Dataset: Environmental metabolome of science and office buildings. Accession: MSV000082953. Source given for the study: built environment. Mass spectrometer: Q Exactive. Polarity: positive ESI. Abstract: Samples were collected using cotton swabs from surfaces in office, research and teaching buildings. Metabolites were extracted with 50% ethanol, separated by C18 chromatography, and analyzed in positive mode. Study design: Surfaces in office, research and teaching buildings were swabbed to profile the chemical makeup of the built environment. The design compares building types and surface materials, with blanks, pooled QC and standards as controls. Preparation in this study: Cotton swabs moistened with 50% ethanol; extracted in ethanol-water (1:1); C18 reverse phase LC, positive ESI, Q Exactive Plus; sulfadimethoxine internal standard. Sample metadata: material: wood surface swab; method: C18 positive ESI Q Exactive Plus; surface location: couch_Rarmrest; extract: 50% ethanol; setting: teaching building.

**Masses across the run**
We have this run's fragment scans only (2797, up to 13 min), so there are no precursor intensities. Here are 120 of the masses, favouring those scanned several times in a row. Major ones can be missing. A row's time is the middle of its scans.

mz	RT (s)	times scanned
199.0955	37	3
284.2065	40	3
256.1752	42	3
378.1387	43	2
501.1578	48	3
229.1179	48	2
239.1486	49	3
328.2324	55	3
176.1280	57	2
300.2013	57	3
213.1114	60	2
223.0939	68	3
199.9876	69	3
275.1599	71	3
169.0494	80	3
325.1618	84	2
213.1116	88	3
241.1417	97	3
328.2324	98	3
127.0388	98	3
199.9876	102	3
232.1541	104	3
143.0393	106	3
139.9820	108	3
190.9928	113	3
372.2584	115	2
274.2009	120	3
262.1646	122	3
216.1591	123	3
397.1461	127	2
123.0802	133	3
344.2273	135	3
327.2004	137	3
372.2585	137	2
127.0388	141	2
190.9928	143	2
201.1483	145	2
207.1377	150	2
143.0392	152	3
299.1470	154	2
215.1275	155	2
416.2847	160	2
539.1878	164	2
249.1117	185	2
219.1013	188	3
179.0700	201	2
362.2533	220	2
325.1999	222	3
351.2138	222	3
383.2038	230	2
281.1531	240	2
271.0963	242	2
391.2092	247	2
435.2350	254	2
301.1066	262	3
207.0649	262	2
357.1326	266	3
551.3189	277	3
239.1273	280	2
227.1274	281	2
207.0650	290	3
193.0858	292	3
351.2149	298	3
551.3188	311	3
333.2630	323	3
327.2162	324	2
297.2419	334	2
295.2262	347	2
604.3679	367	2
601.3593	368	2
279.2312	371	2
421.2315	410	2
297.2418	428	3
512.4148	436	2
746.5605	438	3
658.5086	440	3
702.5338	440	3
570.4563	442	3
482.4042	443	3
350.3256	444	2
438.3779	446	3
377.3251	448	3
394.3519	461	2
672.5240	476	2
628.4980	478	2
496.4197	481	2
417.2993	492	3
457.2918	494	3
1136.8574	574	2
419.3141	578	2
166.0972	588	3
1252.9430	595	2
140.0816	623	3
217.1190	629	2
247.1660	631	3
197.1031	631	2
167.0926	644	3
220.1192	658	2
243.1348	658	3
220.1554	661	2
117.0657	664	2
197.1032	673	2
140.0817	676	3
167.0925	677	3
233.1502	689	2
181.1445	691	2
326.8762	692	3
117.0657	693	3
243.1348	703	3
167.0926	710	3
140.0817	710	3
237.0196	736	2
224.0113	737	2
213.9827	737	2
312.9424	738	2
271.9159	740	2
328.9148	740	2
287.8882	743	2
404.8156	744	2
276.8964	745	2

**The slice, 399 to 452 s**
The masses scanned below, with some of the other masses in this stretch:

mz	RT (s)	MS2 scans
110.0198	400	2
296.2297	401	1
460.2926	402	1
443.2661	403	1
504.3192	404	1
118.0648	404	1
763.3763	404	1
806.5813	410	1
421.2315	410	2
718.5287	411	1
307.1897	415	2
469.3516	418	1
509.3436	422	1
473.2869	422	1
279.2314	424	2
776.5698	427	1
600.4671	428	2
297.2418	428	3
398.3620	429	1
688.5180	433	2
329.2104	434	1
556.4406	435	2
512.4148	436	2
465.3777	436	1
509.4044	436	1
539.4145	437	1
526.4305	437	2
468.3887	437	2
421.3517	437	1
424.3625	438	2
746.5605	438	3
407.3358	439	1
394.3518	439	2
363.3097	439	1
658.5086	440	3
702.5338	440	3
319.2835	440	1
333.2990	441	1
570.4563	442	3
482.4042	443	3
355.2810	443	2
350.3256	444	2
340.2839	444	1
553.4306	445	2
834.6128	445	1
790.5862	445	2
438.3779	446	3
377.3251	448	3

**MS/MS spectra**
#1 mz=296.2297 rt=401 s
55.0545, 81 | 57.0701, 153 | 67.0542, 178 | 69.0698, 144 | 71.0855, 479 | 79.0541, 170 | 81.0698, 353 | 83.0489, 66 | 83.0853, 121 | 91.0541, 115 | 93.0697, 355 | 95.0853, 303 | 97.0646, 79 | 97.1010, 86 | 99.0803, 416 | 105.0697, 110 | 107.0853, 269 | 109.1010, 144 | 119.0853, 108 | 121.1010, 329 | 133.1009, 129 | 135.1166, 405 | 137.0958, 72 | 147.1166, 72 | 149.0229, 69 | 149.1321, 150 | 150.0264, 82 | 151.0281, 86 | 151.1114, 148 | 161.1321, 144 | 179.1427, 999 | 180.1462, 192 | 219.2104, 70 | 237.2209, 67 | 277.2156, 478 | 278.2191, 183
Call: The ion is C18H31O3+. What was isolated is the M+1 isotope of that ion.

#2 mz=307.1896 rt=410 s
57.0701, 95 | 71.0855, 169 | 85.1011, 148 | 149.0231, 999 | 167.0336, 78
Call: Ion C18H27O4+, likely [M+H]+ of C18H26O4; structure open. Likely class: Benzene and substituted derivatives.
Candidates for C18H26O4 [M+H]+, with the chance of each:
Monoisodecyl phthalate, CC(C)CCCCCCCOC(=O)c1ccccc1C(=O)O 11%
other 89%
Peaks:
57.0701 C4H9+
71.0855 C5H11+
85.1011 C6H13+
149.0231 C8H5O3+ (C10H22O lost)
167.0336 C8H7O4+ (C10H20 lost)

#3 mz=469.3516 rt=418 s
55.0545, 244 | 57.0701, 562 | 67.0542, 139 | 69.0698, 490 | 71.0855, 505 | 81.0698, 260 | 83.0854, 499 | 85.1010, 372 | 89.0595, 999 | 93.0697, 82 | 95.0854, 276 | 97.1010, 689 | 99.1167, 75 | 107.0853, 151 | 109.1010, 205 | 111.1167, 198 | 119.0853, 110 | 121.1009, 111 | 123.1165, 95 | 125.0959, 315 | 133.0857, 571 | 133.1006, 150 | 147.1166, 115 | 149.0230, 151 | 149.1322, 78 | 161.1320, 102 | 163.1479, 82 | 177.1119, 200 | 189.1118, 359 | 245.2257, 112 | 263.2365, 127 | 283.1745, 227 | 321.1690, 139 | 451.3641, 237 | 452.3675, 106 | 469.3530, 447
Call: Ion formula probably C27H49O6+. The call may need more than this one scan.
Peaks:
55.0545 C4H7+
57.0701 C4H9+
67.0542 C5H7+
69.0698 C5H9+
71.0855 C5H11+
81.0698 C6H9+
83.0854 C6H11+
85.1010 C6H13+
93.0697 C7H9+
95.0854 C7H11+
97.1010 C7H13+
99.1167 C7H15+
107.0853 C8H11+
109.1010 C8H13+
111.1167 C8H15+
119.0853 C9H11+
121.1009 C9H13+
123.1165 C9H15+
125.0959 C8H13O+
133.1006 C10H13+
147.1166 C11H15+
149.0230 C8H5O3+
149.1322 C11H17+
161.1320 C12H17+
163.1479 C12H19+
189.1118 C9H17O4+
245.2257 C18H29+
263.2365 C18H31O+
469.3530 C27H49O6+ (precursor)

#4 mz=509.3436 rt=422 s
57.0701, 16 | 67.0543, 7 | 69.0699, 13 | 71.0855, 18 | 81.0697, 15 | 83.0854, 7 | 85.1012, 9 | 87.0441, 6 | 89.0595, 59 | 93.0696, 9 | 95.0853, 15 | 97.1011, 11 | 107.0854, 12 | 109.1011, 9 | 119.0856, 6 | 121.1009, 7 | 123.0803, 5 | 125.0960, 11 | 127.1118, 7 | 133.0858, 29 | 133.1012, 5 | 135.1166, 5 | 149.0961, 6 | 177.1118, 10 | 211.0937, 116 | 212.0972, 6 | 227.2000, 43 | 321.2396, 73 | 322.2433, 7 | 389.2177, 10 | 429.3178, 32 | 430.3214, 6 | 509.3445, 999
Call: Small ions: 149.0961 C10H13O+, 133.0858 C6H13O3+, 127.1118 C8H15O+, 125.0960 C8H13O+, 121.1009 C9H13+, 119.0856 C9H11+, 109.1011 C8H13+, 107.0854 C8H11+, 97.1011 C7H13+, 95.0853 C7H11+, 93.0696 C7H9+, 89.0595 C4H9O2+, 87.0441 C4H7O2+, 85.1012 C6H13+, 83.0854 C6H11+, 81.0697 C6H9+, 71.0855 C5H11+, 69.0699 C5H9+, 67.0543 C5H7+, 57.0701 C4H9+. Tentative formulas, best first: C27H50NaO7+, score 0.23.

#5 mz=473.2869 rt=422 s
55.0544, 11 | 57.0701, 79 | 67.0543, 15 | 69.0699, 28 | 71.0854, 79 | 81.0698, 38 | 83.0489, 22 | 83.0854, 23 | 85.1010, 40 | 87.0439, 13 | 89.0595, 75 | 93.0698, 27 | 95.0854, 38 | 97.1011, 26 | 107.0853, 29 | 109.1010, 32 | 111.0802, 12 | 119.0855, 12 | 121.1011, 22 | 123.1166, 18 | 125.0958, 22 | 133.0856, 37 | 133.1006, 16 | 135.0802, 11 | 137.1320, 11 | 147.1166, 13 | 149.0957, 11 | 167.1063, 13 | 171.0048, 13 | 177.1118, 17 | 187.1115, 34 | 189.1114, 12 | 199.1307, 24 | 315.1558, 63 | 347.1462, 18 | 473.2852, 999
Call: Ion C26H42NaO6+, likely [M+Na]+ of C26H42O6; structure open.
Peaks:
55.0544 C4H7+
57.0701 C4H9+
67.0543 C5H7+
69.0699 C5H9+
71.0854 C5H11+
81.0698 C6H9+
83.0489 C5H7O+
83.0854 C6H11+
85.1010 C6H13+
87.0439 C4H7O2+
93.0698 C7H9+
95.0854 C7H11+
97.1011 C7H13+
107.0853 C8H11+
109.1010 C8H13+
111.0802 C7H11O+
119.0855 C9H11+
121.1011 C9H13+
123.1166 C9H15+
125.0958 C8H13O+
133.1006 C10H13+
135.0802 C9H11O+
137.1320 C10H17+
147.1166 C11H15+
149.0957 C10H13O+
167.1063 C10H15O2+
187.1115 C13H15O+
189.1114 C9H17O4+
199.1307 C9H20NaO3+
315.1558 C17H24NaO4+ (C9H18O2 lost)
347.1462 C17H24NaO6+ (C9H18 lost)
473.2852 C26H42NaO6+ (precursor)

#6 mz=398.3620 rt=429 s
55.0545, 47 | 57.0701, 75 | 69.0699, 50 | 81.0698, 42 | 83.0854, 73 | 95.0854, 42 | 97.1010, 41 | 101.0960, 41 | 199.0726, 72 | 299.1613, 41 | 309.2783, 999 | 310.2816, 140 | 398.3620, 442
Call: The ion is C24H48NO3+. Likely class: Fatty Acyls.
Candidates for C24H48NO3 [M]+, with the chance of each:
CCCCCCCCC=CCCCCCCCC(=O)OCC[N+](C)(C)CCO 46%
other 54%
Peaks:
55.0545 C4H7+
57.0701 C4H9+
69.0699 C5H9+
81.0698 C6H9+
83.0854 C6H11+
95.0854 C7H11+
97.1010 C7H13+
101.0960 C6H13O+
309.2783 C20H37O2+ (C4H11NO lost)
398.3620 C24H48NO3+ (precursor)

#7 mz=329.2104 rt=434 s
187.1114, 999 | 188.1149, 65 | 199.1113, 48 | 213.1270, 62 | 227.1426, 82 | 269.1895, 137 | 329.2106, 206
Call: The ion is C21H29O3+. Likely class: Prenol lipids.
Peaks:
187.1114 C13H15O+ (C8H14O2 lost)
199.1113 C14H15O+ (C7H14O2 lost)
213.1270 C15H17O+ (C6H12O2 lost)
227.1426 C16H19O+ (C5H10O2 lost)
269.1895 C19H25O+ (C2H4O2 lost)
329.2106 C21H29O3+ (precursor)

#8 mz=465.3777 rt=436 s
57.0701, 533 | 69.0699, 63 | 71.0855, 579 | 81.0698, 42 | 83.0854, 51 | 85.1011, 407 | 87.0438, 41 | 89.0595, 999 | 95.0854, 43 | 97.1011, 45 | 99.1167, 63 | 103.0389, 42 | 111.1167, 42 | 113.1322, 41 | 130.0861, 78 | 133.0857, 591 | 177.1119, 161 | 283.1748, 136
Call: Ion C25H53O7+, likely [M+H]+ of C25H52O7; structure open. Likely class: Organooxygen compounds.
Peaks:
57.0701 C4H9+
69.0699 C5H9+
71.0855 C5H11+
81.0698 C6H9+
83.0854 C6H11+
85.1011 C6H13+
87.0438 C4H7O2+
95.0854 C7H11+
97.1011 C7H13+
99.1167 C7H15+
103.0389 C4H7O3+
111.1167 C8H15+
113.1322 C8H17+
283.1748 C12H27O7+ (C13H26 lost)

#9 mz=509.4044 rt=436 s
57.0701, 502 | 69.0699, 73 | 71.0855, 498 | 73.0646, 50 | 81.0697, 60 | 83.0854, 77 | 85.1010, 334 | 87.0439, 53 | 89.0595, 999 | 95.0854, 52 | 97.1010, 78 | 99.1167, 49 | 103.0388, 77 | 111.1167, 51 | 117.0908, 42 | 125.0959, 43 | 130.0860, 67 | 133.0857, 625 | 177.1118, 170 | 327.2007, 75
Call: Ion C27H57O8+, likely [M+H]+ of C27H56O8; structure open. Likely class: Organooxygen compounds.
Peaks:
57.0701 C4H9+
69.0699 C5H9+
71.0855 C5H11+
73.0646 C4H9O+
81.0697 C6H9+
83.0854 C6H11+
85.1010 C6H13+
87.0439 C4H7O2+
95.0854 C7H11+
97.1010 C7H13+
99.1167 C7H15+
103.0388 C4H7O3+
111.1167 C8H15+
117.0908 C6H13O2+
125.0959 C8H13O+
327.2007 C14H31O8+ (C13H26 lost)

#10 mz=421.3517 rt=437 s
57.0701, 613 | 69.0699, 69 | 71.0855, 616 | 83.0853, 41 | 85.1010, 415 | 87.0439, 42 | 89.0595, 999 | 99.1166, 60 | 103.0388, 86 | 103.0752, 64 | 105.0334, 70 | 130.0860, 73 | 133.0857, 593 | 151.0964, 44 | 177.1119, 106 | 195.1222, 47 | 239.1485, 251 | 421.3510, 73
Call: Ion C23H49O6+, likely [M+H]+ of C23H48O6; structure open. Likely class: Organooxygen compounds.
Peaks:
57.0701 C4H9+
69.0699 C5H9+
71.0855 C5H11+
83.0853 C6H11+
85.1010 C6H13+
87.0439 C4H7O2+
99.1166 C7H15+
103.0388 C4H7O3+
103.0752 C5H11O2+
105.0334 C7H5O+
151.0964 C6H15O4+
195.1222 C8H19O5+
239.1485 C10H23O6+ (C13H26 lost)
421.3510 C23H49O6+ (precursor)

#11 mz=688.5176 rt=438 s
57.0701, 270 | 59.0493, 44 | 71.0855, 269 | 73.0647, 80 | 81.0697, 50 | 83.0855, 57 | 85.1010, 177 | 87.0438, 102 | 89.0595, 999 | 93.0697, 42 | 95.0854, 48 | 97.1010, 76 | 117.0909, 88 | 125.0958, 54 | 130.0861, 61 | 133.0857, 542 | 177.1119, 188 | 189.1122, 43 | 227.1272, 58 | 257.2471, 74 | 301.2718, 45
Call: The ion is C34H74NO12+. Likely class: Organooxygen compounds.
Peaks:
57.0701 C4H9+
59.0493 C3H7O+
71.0855 C5H11+
73.0647 C4H9O+
81.0697 C6H9+
83.0855 C6H11+
85.1010 C6H13+
87.0438 C4H7O2+
89.0595 C4H9O2+
93.0697 C7H9+
95.0854 C7H11+
97.1010 C7H13+
117.0909 C6H13O2+
125.0958 C8H13O+
133.0857 C6H13O3+
177.1119 C8H17O4+
189.1122 C9H17O4+
227.1272 C12H19O4+
257.2471 C16H33O2+

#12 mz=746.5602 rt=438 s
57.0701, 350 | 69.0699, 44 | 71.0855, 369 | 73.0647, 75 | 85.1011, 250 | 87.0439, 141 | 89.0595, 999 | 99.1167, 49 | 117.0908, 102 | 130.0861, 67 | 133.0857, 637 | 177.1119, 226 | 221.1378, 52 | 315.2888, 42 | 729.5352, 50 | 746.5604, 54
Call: Ion C37H80NO13+, likely [M+NH4]+ of C37H76O13; structure open. Likely class: Organooxygen compounds.
Peaks:
57.0701 C4H9+
69.0699 C5H9+
71.0855 C5H11+
73.0647 C4H9O+
85.1011 C6H13+
87.0439 C4H7O2+
89.0595 C4H9O2+
99.1167 C7H15+
117.0908 C6H13O2+
133.0857 C6H13O3+
177.1119 C8H17O4+
221.1378 C10H21O5+
315.2888 C19H39O3+
729.5352 C37H77O13+ (NH3 lost)
746.5604 C37H80NO13+ (precursor)

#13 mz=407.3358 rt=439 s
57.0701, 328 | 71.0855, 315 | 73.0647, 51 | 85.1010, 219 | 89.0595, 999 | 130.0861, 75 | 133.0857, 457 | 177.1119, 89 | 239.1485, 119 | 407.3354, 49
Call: C22H46O6, seen as [M+H]+. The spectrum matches Laureth-5, C(CCCCCCCCCCC)OCCOCCOCCOCCOCCO (MSI level 2). Chain, branch and double-bond positions are not determined. Compound class: Organic oxygen compounds > Organooxygen compounds.
Peaks:
57.0701 C4H9+
71.0855 C5H11+
73.0647 C4H9O+
85.1010 C6H13+
239.1485 C10H23O6+ (C12H24 lost)
407.3354 C22H47O6+ (precursor)

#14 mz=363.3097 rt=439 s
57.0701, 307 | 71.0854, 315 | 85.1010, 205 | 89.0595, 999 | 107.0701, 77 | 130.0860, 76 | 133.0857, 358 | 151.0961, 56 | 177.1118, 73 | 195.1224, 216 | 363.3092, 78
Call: [M+H]+, C20H42O5, CCCCCCCCCCCCOCCOCCOCCOCCO, 3,6,9,12-Tetraoxatetracosan-1-ol [level 2] Branching and double-bond position are not determined by this spectrum.
Peaks:
57.0701 C4H9+
71.0854 C5H11+
85.1010 C6H13+
107.0701 C4H11O3+
151.0961 C6H15O4+
195.1224 C8H19O5+ (C12H24 lost)
363.3092 C20H43O5+ (precursor)

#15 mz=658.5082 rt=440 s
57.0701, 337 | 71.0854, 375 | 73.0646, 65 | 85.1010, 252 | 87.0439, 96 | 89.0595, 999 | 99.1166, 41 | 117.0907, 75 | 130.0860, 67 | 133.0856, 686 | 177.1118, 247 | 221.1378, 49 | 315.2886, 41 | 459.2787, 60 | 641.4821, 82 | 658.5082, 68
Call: The ion is C33H72NO11+. Likely class: Organooxygen compounds.
Peaks:
57.0701 C4H9+
71.0854 C5H11+
73.0646 C4H9O+
85.1010 C6H13+
87.0439 C4H7O2+
89.0595 C4H9O2+
99.1166 C7H15+
117.0907 C6H13O2+
133.0856 C6H13O3+
177.1118 C8H17O4+
221.1378 C10H21O5+
315.2886 C19H39O3+
459.2787 C20H43O11+ (C13H29N lost)
641.4821 C33H69O11+ (NH3 lost)
658.5082 C33H72NO11+ (precursor)

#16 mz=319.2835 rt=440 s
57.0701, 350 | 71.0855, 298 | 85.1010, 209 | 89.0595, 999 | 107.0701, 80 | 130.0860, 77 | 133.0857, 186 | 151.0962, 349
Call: [M+H]+ of Triethylene Glycol Monododecyl Ether (C18H38O4); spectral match. C(CC)CCCCCCCCCOCCOCCOCCO Branching and double-bond position are not determined by this spectrum.
Peaks:
57.0701 C4H9+
71.0855 C5H11+
85.1010 C6H13+
107.0701 C4H11O3+
151.0962 C6H15O4+ (C12H24 lost)

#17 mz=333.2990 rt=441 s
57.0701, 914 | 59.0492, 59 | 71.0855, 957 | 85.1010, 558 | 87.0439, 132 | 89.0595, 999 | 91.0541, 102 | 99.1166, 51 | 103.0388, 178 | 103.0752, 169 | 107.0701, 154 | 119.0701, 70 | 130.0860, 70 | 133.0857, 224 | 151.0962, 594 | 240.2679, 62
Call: The ion is C19H41O4+. Likely class: Organooxygen compounds.
Peaks:
57.0701 C4H9+
59.0492 C3H7O+
71.0855 C5H11+
85.1010 C6H13+
87.0439 C4H7O2+
91.0541 C7H7+
99.1166 C7H15+
103.0388 C4H7O3+
103.0752 C5H11O2+
107.0701 C4H11O3+
119.0701 C5H11O3+
151.0962 C6H15O4+ (C13H26 lost)

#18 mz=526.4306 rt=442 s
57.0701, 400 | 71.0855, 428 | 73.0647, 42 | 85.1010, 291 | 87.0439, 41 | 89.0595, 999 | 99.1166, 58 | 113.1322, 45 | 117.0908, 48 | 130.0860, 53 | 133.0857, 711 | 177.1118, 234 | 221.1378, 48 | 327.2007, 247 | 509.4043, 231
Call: Appears at about the same time as scan 9, and the two masses fit one molecule, C27H56O8, as [M+H]+ there and [M+NH4]+ here. [M+NH4]+ of C27H56O8; a weak lead is CCCCCCCCCCCCCOCCOCCOCCOCCOCCOCCOCCO or something close to it. Likely class: Organooxygen compounds.
Peaks:
57.0701 C4H9+
71.0855 C5H11+
73.0647 C4H9O+
85.1010 C6H13+
87.0439 C4H7O2+
99.1166 C7H15+
113.1322 C8H17+
117.0908 C6H13O2+
327.2007 C14H31O8+ (C13H29N lost)
509.4043 C27H57O8+ (NH3 lost)

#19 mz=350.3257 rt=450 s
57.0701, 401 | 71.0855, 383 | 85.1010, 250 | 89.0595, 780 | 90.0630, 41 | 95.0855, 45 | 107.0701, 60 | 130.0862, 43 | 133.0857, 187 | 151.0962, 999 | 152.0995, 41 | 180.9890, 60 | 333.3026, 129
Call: [M+NH4]+ of C19H40O4; a weak lead is 2-[2-(2-tridecoxyethoxy)ethoxy]ethanol, CCCCCCCCCCCCCOCCOCCOCCO or something close to it. Likely class: Organooxygen compounds.
Peaks:
57.0701 C4H9+
71.0855 C5H11+
85.1010 C6H13+
95.0855 C7H11+
107.0701 C4H11O3+
151.0962 C6H15O4+ (C13H29N lost)

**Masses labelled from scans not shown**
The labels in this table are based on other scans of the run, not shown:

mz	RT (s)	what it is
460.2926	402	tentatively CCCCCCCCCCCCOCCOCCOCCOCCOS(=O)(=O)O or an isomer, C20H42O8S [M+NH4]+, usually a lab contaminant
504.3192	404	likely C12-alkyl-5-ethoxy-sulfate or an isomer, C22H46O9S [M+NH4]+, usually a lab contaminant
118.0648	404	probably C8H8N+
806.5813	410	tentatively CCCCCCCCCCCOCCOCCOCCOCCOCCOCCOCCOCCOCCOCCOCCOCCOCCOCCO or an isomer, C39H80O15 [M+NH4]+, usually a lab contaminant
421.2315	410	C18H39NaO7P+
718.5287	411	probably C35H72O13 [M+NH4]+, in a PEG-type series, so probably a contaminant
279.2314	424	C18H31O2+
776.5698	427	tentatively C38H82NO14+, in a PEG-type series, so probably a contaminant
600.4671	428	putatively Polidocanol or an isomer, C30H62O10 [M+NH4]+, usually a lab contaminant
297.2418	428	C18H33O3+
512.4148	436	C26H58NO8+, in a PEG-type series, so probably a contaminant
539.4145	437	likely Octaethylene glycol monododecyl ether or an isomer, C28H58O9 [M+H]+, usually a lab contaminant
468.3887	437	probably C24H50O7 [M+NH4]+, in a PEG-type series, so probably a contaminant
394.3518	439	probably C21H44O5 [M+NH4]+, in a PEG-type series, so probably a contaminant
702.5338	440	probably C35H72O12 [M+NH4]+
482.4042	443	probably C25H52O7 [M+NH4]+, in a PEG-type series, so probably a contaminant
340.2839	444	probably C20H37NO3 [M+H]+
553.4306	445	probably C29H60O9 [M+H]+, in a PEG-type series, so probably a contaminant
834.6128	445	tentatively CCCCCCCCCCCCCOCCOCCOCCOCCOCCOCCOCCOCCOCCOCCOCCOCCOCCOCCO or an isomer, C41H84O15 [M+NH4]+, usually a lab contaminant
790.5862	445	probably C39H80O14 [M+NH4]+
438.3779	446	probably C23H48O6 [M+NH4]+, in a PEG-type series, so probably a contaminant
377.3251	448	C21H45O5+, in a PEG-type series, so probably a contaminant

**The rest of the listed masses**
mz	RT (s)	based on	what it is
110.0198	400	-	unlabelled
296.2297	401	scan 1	perhaps an isotope peak of C18H31O3+
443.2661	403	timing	probably [M+H]+ of the molecule that gives 460.2926 (tentatively CCCCCCCCCCCCOCCOCCOCCOCCOS(=O)(=O)O or an isomer), usually a lab contaminant
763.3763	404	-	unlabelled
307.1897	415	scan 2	probably C18H26O4 [M+H]+
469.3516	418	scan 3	tentatively C27H49O6+
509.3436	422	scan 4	unlabelled
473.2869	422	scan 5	probably C26H42O6 [M+Na]+
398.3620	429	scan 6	C24H48NO3+
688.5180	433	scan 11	C34H74NO12+, in a PEG-type series, so probably a contaminant
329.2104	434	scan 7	C21H29O3+
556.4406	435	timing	probably [M+NH4]+ of the molecule that gives 539.4145 (likely Octaethylene glycol monododecyl ether or an isomer), usually a lab contaminant
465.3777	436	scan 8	probably C25H52O7 [M+H]+, in a PEG-type series, so probably a contaminant
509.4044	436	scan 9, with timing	probably [M+H]+ of the molecule that gives 526.4305 (tentatively CCCCCCCCCCCCCOCCOCCOCCOCCOCCOCCOCCO or an isomer), usually a lab contaminant
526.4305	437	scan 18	tentatively CCCCCCCCCCCCCOCCOCCOCCOCCOCCOCCOCCO or an isomer, C27H56O8 [M+NH4]+, usually a lab contaminant
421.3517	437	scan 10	probably C23H48O6 [M+H]+, in a PEG-type series, so probably a contaminant
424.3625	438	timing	probably [M+NH4]+ of the molecule that gives 407.3358 (putatively Laureth-5 or an isomer), usually a lab contaminant
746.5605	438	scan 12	probably C37H76O13 [M+NH4]+
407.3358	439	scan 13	putatively Laureth-5 or an isomer, C22H46O6 [M+H]+, usually a lab contaminant
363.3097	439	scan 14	putatively 3,6,9,12-Tetraoxatetracosan-1-ol or an isomer, C20H42O5 [M+H]+, usually a lab contaminant
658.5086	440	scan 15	C33H72NO11+
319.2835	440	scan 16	putatively Triethylene Glycol Monododecyl Ether or an isomer, C18H38O4 [M+H]+, usually a lab contaminant
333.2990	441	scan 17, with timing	probably [M+H]+ of the molecule that gives 350.3256 (tentatively 2-[2-(2-tridecoxyethoxy)ethoxy]ethanol or an isomer), usually a lab contaminant
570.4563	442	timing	probably [M+NH4]+ of the molecule that gives 553.4306 (C29H60O9), in a PEG-type series, so probably a contaminant
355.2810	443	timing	probably [M+Na]+ of the molecule that gives 350.3256 (tentatively 2-[2-(2-tridecoxyethoxy)ethoxy]ethanol or an isomer), usually a lab contaminant
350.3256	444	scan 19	tentatively 2-[2-(2-tridecoxyethoxy)ethoxy]ethanol or an isomer, C19H40O4 [M+NH4]+, usually a lab contaminant

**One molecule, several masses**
- At 402 s, 2 masses probably come from one molecule, tentatively CCCCCCCCCCCCOCCOCCOCCOCCOS(=O)(=O)O or an isomer (C20H42O8S), usually a lab contaminant: 460.2926 [M+NH4]+ and 443.2661 [M+H]+.
- At 437 s, 2 masses probably come from one molecule, likely Octaethylene glycol monododecyl ether or an isomer (C28H58O9), usually a lab contaminant: 539.4145 [M+H]+ and 556.4406 [M+NH4]+.
- At 437 s, 2 masses probably come from one molecule, tentatively CCCCCCCCCCCCCOCCOCCOCCOCCOCCOCCOCCO or an isomer (C27H56O8), usually a lab contaminant: 526.4305 [M+NH4]+ and 509.4044 [M+H]+.
- At 439 s, 2 masses probably come from one molecule, putatively Laureth-5 or an isomer (C22H46O6), usually a lab contaminant: 407.3358 [M+H]+ and 424.3625 [M+NH4]+.
- At 444 s, 3 masses probably come from one molecule, tentatively 2-[2-(2-tridecoxyethoxy)ethoxy]ethanol or an isomer (C19H40O4), usually a lab contaminant: 350.3256 [M+NH4]+, 333.2990 [M+H]+ and 355.2810 [M+Na]+.
- At 445 s, 2 masses probably come from one molecule, C29H60O9, in a PEG-type series, so probably a contaminant: 553.4306 [M+H]+ and 570.4563 [M+NH4]+.